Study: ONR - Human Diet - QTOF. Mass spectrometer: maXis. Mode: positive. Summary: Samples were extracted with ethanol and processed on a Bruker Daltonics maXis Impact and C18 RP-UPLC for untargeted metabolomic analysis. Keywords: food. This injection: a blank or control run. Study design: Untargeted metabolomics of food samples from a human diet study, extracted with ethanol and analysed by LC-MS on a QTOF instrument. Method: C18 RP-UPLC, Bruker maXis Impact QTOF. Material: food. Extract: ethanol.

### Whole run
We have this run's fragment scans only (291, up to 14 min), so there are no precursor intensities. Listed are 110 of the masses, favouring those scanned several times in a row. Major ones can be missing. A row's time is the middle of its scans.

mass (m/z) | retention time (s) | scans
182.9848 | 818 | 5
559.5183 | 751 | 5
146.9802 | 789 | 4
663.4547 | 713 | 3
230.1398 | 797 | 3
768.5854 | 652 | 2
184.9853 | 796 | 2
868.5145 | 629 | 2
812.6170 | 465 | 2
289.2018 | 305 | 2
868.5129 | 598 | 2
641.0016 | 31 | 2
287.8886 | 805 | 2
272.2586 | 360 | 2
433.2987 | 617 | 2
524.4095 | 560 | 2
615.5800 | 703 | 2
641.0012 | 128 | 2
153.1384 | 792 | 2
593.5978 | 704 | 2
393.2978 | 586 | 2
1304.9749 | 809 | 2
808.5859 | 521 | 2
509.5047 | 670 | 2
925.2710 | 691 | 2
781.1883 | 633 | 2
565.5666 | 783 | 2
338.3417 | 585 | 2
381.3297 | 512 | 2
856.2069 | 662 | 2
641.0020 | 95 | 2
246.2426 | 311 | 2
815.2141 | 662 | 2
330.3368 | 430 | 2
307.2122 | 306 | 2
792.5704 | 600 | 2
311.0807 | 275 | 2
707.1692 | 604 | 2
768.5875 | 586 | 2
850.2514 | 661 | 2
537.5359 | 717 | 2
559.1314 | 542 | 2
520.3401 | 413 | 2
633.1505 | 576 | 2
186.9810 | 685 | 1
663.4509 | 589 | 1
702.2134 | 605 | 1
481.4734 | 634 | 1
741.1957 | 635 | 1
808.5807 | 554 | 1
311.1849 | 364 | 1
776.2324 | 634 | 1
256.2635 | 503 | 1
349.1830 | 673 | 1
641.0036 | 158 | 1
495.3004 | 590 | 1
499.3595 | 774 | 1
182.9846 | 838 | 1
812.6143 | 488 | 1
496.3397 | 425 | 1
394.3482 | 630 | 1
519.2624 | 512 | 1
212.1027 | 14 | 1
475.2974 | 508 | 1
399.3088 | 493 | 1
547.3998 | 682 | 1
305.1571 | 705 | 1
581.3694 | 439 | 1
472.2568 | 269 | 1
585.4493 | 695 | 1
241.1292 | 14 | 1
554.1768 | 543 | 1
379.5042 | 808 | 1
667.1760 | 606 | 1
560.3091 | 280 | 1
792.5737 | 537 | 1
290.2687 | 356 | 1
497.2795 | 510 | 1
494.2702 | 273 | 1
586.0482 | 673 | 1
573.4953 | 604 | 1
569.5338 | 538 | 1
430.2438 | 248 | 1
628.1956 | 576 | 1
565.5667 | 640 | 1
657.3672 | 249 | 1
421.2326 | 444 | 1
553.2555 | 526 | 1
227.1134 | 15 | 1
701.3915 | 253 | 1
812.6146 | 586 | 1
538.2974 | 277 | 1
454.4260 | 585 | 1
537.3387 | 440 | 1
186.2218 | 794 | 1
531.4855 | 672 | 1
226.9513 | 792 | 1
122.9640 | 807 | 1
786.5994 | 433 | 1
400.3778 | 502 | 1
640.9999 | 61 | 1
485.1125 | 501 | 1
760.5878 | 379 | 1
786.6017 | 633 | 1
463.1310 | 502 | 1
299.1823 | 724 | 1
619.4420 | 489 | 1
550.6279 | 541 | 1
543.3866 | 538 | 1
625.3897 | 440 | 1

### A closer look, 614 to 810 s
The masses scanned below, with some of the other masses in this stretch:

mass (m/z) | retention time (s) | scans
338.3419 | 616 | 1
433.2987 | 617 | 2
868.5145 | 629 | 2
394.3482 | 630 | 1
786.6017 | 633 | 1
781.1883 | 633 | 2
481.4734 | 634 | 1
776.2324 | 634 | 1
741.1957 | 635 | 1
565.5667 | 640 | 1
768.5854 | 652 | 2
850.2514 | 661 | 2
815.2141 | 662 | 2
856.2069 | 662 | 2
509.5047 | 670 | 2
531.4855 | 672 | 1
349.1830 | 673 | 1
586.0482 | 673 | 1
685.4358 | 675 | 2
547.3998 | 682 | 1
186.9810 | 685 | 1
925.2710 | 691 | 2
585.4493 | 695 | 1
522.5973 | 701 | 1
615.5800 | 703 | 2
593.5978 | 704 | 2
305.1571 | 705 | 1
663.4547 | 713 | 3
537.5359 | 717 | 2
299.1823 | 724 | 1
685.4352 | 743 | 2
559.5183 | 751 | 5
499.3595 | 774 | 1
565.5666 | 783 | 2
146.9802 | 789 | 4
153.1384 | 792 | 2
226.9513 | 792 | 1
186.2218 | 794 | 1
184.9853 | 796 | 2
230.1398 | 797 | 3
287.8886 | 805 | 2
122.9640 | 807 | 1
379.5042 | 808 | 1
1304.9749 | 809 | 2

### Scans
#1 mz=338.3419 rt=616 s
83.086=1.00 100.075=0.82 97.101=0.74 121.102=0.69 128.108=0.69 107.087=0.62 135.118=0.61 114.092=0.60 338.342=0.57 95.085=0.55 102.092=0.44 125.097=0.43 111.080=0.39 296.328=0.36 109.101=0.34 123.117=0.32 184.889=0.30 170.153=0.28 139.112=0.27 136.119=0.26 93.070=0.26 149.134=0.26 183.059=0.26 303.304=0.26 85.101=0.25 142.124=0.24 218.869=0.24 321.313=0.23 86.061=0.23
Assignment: Ion formula C22H44NO+; adduct and structure open. Confidence 1.00.
Fragment ions: 83.086 = C6H11+; 85.101 = C6H13+; 86.061 = C4H8NO+; 93.070 = C7H9+; 95.085 = C7H11+; 97.101 = C7H13+; 100.075 = C5H10NO+; 102.092 = C5H12NO+; 109.101 = C8H13+; 111.080 = C7H11O+; 114.092 = C6H12NO+; 123.117 = C9H15+; 125.097 = C8H13O+; 128.108 = C7H14NO+; 135.118 = C10H15+; 139.112 = C9H15O+ loss of C13H29N; 142.124 = C8H16NO+ loss of C14H28; 303.304 = C22H39+ loss of H2O + NH3; 338.342 = precursor

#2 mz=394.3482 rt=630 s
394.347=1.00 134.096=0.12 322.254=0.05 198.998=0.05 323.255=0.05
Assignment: [M+H]+ of C28H43N; best candidate, uncertain: DODPA, CC(C)(C)CC(C)(C)c1ccc(Nc2ccc(C(C)(C)CC(C)(C)C)cc2)cc1.

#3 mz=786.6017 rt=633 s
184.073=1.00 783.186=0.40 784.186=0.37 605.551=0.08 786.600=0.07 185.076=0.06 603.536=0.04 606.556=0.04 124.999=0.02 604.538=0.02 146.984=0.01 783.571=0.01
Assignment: PC 36:2, C44H84NO8P, [M+H]+; phosphatidylcholine by its class-specific fragments.
Fragment ions: 184.073 = C5H15NO4P+; 603.536 = C39H71O4+ loss of C5H14NO4P; 605.551 = C39H73O4+ loss of C5H12NO4P; 786.600 = precursor

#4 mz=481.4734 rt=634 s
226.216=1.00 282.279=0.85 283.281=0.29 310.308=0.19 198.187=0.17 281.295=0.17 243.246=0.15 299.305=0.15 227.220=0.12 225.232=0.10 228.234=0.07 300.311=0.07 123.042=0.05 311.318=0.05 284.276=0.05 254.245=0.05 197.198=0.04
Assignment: Candidate ion formulas, none certain: C30H61N2O2+ 0.55. If right, neutral C30H60N2O2, [M+H]+. If C30H61N2O2+: peaks explained: 299.305 C18H39N2O+, 282.279 C18H36NO+, 281.295 C18H37N2+, 226.216 C14H28NO+, 225.232 C14H29N2+.

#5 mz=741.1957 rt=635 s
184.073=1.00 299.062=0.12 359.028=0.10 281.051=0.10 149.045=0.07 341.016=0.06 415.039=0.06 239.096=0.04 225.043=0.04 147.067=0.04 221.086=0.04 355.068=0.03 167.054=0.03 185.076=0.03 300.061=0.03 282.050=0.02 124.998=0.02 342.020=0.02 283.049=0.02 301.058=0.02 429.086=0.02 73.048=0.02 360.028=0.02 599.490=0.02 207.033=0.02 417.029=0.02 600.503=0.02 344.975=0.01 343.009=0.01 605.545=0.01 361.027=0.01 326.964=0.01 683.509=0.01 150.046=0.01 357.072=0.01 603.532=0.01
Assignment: Likely siloxane background ion. This scan alone may not settle the call. Confidence 0.93.

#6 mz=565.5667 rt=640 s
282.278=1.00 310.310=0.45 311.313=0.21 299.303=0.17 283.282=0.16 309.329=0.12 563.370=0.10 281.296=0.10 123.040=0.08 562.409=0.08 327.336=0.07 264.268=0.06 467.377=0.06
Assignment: Ion formula probably C36H73N2O2+. The call may need more than this one scan. Confidence 0.83.
Fragment ions: 264.268 = C18H34N+; 281.296 = C18H37N2+; 282.278 = C18H36NO+; 310.310 = C20H40NO+; 327.336 = C20H43N2O+
Chance of each structure for C36H72N2O2 [M+H]+: N-[2-(hexadecanoylamino)ethyl]octadecanamide, CCCCCCCCCCCCCCCCCC(=O)NCCNC(=O)CCCCCCCCCCCCCCC (0.11); CCCCCCCCCCCCCCCC(=O)NCCN(CC)C(=O)CCCCCCCCCCCCCCC (in silico) (0.05); other (0.84)

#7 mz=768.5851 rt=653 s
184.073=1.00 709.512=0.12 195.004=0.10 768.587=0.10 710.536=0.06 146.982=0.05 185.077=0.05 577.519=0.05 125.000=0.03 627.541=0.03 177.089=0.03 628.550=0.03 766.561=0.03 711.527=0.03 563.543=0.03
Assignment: Precursor loses C3H9N to 709.512. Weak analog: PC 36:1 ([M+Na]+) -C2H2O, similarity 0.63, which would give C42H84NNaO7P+.

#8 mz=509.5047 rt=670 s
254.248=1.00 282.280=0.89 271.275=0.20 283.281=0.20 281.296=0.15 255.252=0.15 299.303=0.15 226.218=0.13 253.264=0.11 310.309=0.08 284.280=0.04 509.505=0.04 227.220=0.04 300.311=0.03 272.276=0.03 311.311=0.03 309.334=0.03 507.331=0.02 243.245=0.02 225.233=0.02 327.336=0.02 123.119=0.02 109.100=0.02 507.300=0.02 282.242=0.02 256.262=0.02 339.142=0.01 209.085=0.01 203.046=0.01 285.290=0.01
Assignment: Tentatively N-[2-(tetradecanoylamino)ethyl]hexadecanamide, CCCCCCCCCCCCCCCC(=O)NCCNC(=O)CCCCCCCCCCCCC or a related isomer (C32H64N2O2, [M+H]+). Confidence 0.50.
Fragment ions: 253.264 = C16H33N2+; 254.248 = C16H32NO+; 271.275 = C16H35N2O+; 281.296 = C18H37N2+; 282.280 = C18H36NO+; 509.505 = precursor

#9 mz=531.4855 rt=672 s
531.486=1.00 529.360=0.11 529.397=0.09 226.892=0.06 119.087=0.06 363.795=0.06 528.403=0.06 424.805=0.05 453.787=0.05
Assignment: Elutes with scan 8, and together they fit one molecule, C32H64N2O2, as [M+H]+ there and [M+Na]+ here. So this ion is probably C32H64N2NaO2+.

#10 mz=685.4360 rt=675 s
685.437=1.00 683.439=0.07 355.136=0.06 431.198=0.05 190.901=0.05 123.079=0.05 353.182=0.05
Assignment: Ion formula C42H63NaO4P+; adduct and structure open. Another ion of the same compound would help confirm this.

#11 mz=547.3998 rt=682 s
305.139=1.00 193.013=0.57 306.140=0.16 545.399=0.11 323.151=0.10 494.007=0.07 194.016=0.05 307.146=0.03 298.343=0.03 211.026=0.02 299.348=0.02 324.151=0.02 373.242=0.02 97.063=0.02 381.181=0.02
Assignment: Ion C33H55O6+, likely [M+H]+ of C33H54O6; structure open. Confidence 0.99. Likely class: Benzene and substituted derivatives.
Fragment ions: 193.013 = C9H5O5+; 305.139 = C17H21O5+
Chance of each structure for C33H54O6 [M+H]+: Tris(2-ethylhexyl)trimellitate, CCCCC(CC)COC(=O)c1ccc(C(=O)OCC(CC)CCCC)c(C(=O)OCC(CC)CCCC)c1 (0.27); trioctyl benzene-1,2,4-tricarboxylate, CCCCCCCCOC(=O)c1ccc(C(=O)OCCCCCCCC)c(C(=O)OCCCCCCCC)c1 (0.19); tris(6-methylheptyl) benzene-1,2,4-tricarboxylate, CC(C)CCCCCOC(=O)c1ccc(C(=O)OCCCCCC(C)C)c(C(=O)OCCCCCC(C)C)c1 (0.05); trioctan-2-yl benzene-1,2,4-tricarboxylate, CCCCCCC(C)OC(=O)c1ccc(C(=O)OC(C)CCCCCC)c(C(=O)OC(C)CCCCCC)c1 (0.04); other (0.45)

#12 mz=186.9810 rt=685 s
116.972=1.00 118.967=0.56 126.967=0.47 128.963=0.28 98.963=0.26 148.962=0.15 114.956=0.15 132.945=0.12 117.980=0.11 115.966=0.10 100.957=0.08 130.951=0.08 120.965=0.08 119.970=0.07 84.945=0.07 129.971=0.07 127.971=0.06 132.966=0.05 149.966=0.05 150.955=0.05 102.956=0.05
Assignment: Likely inorganic or metal-containing ion. Confidence 0.80.

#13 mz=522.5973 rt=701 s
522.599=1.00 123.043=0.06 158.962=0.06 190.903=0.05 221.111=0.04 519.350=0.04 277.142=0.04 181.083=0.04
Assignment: Ion formula probably C36H76N+.

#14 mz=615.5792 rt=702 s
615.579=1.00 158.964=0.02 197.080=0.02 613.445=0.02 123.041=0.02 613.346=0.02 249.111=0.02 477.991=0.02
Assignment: Ion formula C38H76N2NaO2+; adduct and structure open. Another ion of the same compound would help confirm this.

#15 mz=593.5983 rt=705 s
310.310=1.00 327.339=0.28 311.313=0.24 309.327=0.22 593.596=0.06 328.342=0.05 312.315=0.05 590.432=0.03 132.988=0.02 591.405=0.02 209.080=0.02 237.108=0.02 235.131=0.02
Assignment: Likely CCCCCCCCCCCCCCCCCC(=O)NCCNC(=O)CCCCCCCCCCCCCCCCC or a close isomer (C38H76N2O2, [M+H]+). Confidence 0.75.
Fragment ions: 309.327 = C20H41N2+; 310.310 = C20H40NO+; 593.596 = precursor

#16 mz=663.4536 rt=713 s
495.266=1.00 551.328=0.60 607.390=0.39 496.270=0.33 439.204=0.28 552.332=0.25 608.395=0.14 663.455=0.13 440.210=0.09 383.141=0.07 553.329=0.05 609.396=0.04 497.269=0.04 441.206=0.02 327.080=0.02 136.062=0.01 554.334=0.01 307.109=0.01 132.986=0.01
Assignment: Level 2: Tris(2,4-di-tert-butylphenyl)phosphate | C42H63O4P | [M+H]+ | CC(C)(C)c1ccc(OP(=O)(Oc2ccc(C(C)(C)C)cc2C(C)(C)C)Oc2ccc(C(C)(C)C)cc2C(C)(C)C)c(C(C)(C)C)c1.
Fragment ions: 383.141 = C22H24O4P+; 439.204 = C26H32O4P+; 495.266 = C30H40O4P+ loss of C12H24; 551.328 = C34H48O4P+ loss of C8H16; 607.390 = C38H56O4P+ loss of C4H8; 663.455 = precursor

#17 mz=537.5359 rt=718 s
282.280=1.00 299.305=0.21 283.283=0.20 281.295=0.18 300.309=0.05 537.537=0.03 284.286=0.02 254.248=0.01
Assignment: Tentatively N-[2-(hexadecanoylamino)ethyl]hexadecanamide, CCCCCCCCCCCCCCCC(=O)NCCNC(=O)CCCCCCCCCCCCCCC or a related isomer (C34H68N2O2, [M+H]+). Confidence 0.68. Likely class: Fatty Acyls.
Fragment ions: 281.295 = C18H37N2+; 282.280 = C18H36NO+; 299.305 = C18H39N2O+; 537.537 = precursor

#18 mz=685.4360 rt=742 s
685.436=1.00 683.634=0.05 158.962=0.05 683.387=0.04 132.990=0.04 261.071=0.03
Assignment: Likely siloxane background ion. This scan alone may not settle the call. Confidence 0.93.

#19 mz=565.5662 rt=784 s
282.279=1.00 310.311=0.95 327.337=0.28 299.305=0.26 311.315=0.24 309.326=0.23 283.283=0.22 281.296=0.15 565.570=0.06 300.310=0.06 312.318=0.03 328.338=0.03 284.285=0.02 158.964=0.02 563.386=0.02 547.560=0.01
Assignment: Tentatively N-[2-(hexadecanoylamino)ethyl]octadecanamide, CCCCCCCCCCCCCCCCCC(=O)NCCNC(=O)CCCCCCCCCCCCCCC or a related isomer (C36H72N2O2, [M+H]+). Confidence 0.52. Likely class: Fatty Acyls.
Fragment ions: 281.296 = C18H37N2+; 282.279 = C18H36NO+; 299.305 = C18H39N2O+; 309.326 = C20H41N2+; 310.311 = C20H40NO+; 327.337 = C20H43N2O+; 565.570 = precursor
Chance of each structure for C36H72N2O2 [M+H]+: N-[2-(hexadecanoylamino)ethyl]octadecanamide, CCCCCCCCCCCCCCCCCC(=O)NCCNC(=O)CCCCCCCCCCCCCCC (0.43); other (0.57)

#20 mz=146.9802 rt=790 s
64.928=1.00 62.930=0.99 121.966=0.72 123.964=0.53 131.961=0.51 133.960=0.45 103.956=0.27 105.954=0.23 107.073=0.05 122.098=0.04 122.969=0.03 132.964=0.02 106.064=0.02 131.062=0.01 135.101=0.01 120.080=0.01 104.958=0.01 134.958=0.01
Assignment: Likely inorganic or metal-containing ion. Confidence 0.80.

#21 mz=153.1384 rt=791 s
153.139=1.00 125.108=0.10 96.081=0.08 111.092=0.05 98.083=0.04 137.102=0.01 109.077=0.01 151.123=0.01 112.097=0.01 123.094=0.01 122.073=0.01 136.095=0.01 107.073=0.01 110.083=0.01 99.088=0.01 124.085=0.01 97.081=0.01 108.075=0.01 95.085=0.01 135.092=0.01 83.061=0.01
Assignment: Ion formula C9H17N2+; adduct and structure open. This scan alone may not settle the call. Confidence 0.98.
Fragment ions: 83.061 = C4H7N2+ loss of C5H10; 95.085 = C7H11+ loss of C2H6N2; 96.081 = C6H10N+ loss of C3H7N; 111.092 = C6H11N2+ loss of C3H6; 125.108 = C7H13N2+ loss of C2H4; 153.139 = precursor

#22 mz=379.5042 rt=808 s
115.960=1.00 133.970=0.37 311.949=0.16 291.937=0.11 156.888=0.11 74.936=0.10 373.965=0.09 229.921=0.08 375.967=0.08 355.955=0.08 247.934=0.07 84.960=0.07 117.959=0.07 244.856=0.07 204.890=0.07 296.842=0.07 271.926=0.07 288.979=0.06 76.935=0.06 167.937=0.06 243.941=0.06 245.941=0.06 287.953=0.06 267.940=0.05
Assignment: Likely inorganic or metal-containing ion. Confidence 0.65.

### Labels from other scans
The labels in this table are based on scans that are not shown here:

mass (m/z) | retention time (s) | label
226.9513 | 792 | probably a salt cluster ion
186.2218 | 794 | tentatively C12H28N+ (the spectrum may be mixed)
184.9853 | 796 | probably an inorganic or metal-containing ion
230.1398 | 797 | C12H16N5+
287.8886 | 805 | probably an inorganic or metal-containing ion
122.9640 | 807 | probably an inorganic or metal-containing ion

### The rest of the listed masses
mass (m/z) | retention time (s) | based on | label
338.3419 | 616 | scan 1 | C22H44NO+
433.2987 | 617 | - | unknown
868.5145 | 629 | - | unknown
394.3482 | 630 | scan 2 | tentatively DODPA, C28H43N [M+H]+, usually a lab contaminant
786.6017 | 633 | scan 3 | PC 36:2, C44H84NO8P [M+H]+
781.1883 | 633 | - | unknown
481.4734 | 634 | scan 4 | unknown
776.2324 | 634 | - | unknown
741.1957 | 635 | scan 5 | probably a siloxane background ion
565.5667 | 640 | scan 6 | tentatively C36H73N2O2+
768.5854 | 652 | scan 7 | unknown
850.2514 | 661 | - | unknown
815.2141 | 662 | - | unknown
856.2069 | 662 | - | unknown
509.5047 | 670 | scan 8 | tentatively N-[2-(tetradecanoylamino)ethyl]hexadecanamide or an isomer, C32H64N2O2 [M+H]+, usually a lab contaminant
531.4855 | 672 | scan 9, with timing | probably [M+Na]+ of the molecule that gives 509.5047 (C32H64N2O2), usually a lab contaminant
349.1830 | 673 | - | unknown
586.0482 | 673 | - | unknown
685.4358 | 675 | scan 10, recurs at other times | probably C42H63NaO4P+ (perhaps background, or a peak's tail)
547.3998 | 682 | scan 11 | probably C33H54O6 [M+H]+
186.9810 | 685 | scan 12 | probably an inorganic or metal-containing ion
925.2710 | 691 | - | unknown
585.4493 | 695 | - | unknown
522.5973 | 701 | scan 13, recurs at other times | tentatively C36H76N+ (perhaps background, or a peak's tail)
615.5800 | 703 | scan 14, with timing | probably [M+Na]+ of the molecule that gives 593.5978 (C38H76N2O2), usually a lab contaminant
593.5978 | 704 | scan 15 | likely CCCCCCCCCCCCCCCCCC(=O)NCCNC(=O)CCCCCCCCCCCCCCCCC or an isomer, C38H76N2O2 [M+H]+, usually a lab contaminant
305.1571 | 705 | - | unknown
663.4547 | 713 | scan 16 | putatively Tris(2,4-di-tert-butylphenyl)phosphate, C42H63O4P [M+H]+, usually a lab contaminant
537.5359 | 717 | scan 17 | tentatively N-[2-(hexadecanoylamino)ethyl]hexadecanamide or an isomer, C34H68N2O2 [M+H]+, usually a lab contaminant
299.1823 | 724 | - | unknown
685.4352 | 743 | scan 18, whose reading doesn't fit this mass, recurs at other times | unknown (perhaps background, or a peak's tail)
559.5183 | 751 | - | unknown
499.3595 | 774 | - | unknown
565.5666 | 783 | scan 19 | tentatively N-[2-(hexadecanoylamino)ethyl]octadecanamide or an isomer, C36H72N2O2 [M+H]+, usually a lab contaminant
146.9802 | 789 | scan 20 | probably an inorganic or metal-containing ion
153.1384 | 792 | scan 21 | probably C9H17N2+
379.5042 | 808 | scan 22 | probably an inorganic or metal-containing ion
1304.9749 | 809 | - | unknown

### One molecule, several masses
- At 670 s, 2 masses probably come from one molecule, tentatively N-[2-(tetradecanoylamino)ethyl]hexadecanamide or an isomer (C32H64N2O2), usually a lab contaminant: 509.5047 [M+H]+ and 531.4855 [M+Na]+.
- At 704 s, 2 masses probably come from one molecule, likely CCCCCCCCCCCCCCCCCC(=O)NCCNC(=O)CCCCCCCCCCCCCCCCC or an isomer (C38H76N2O2), usually a lab contaminant: 593.5978 [M+H]+ and 615.5800 [M+Na]+.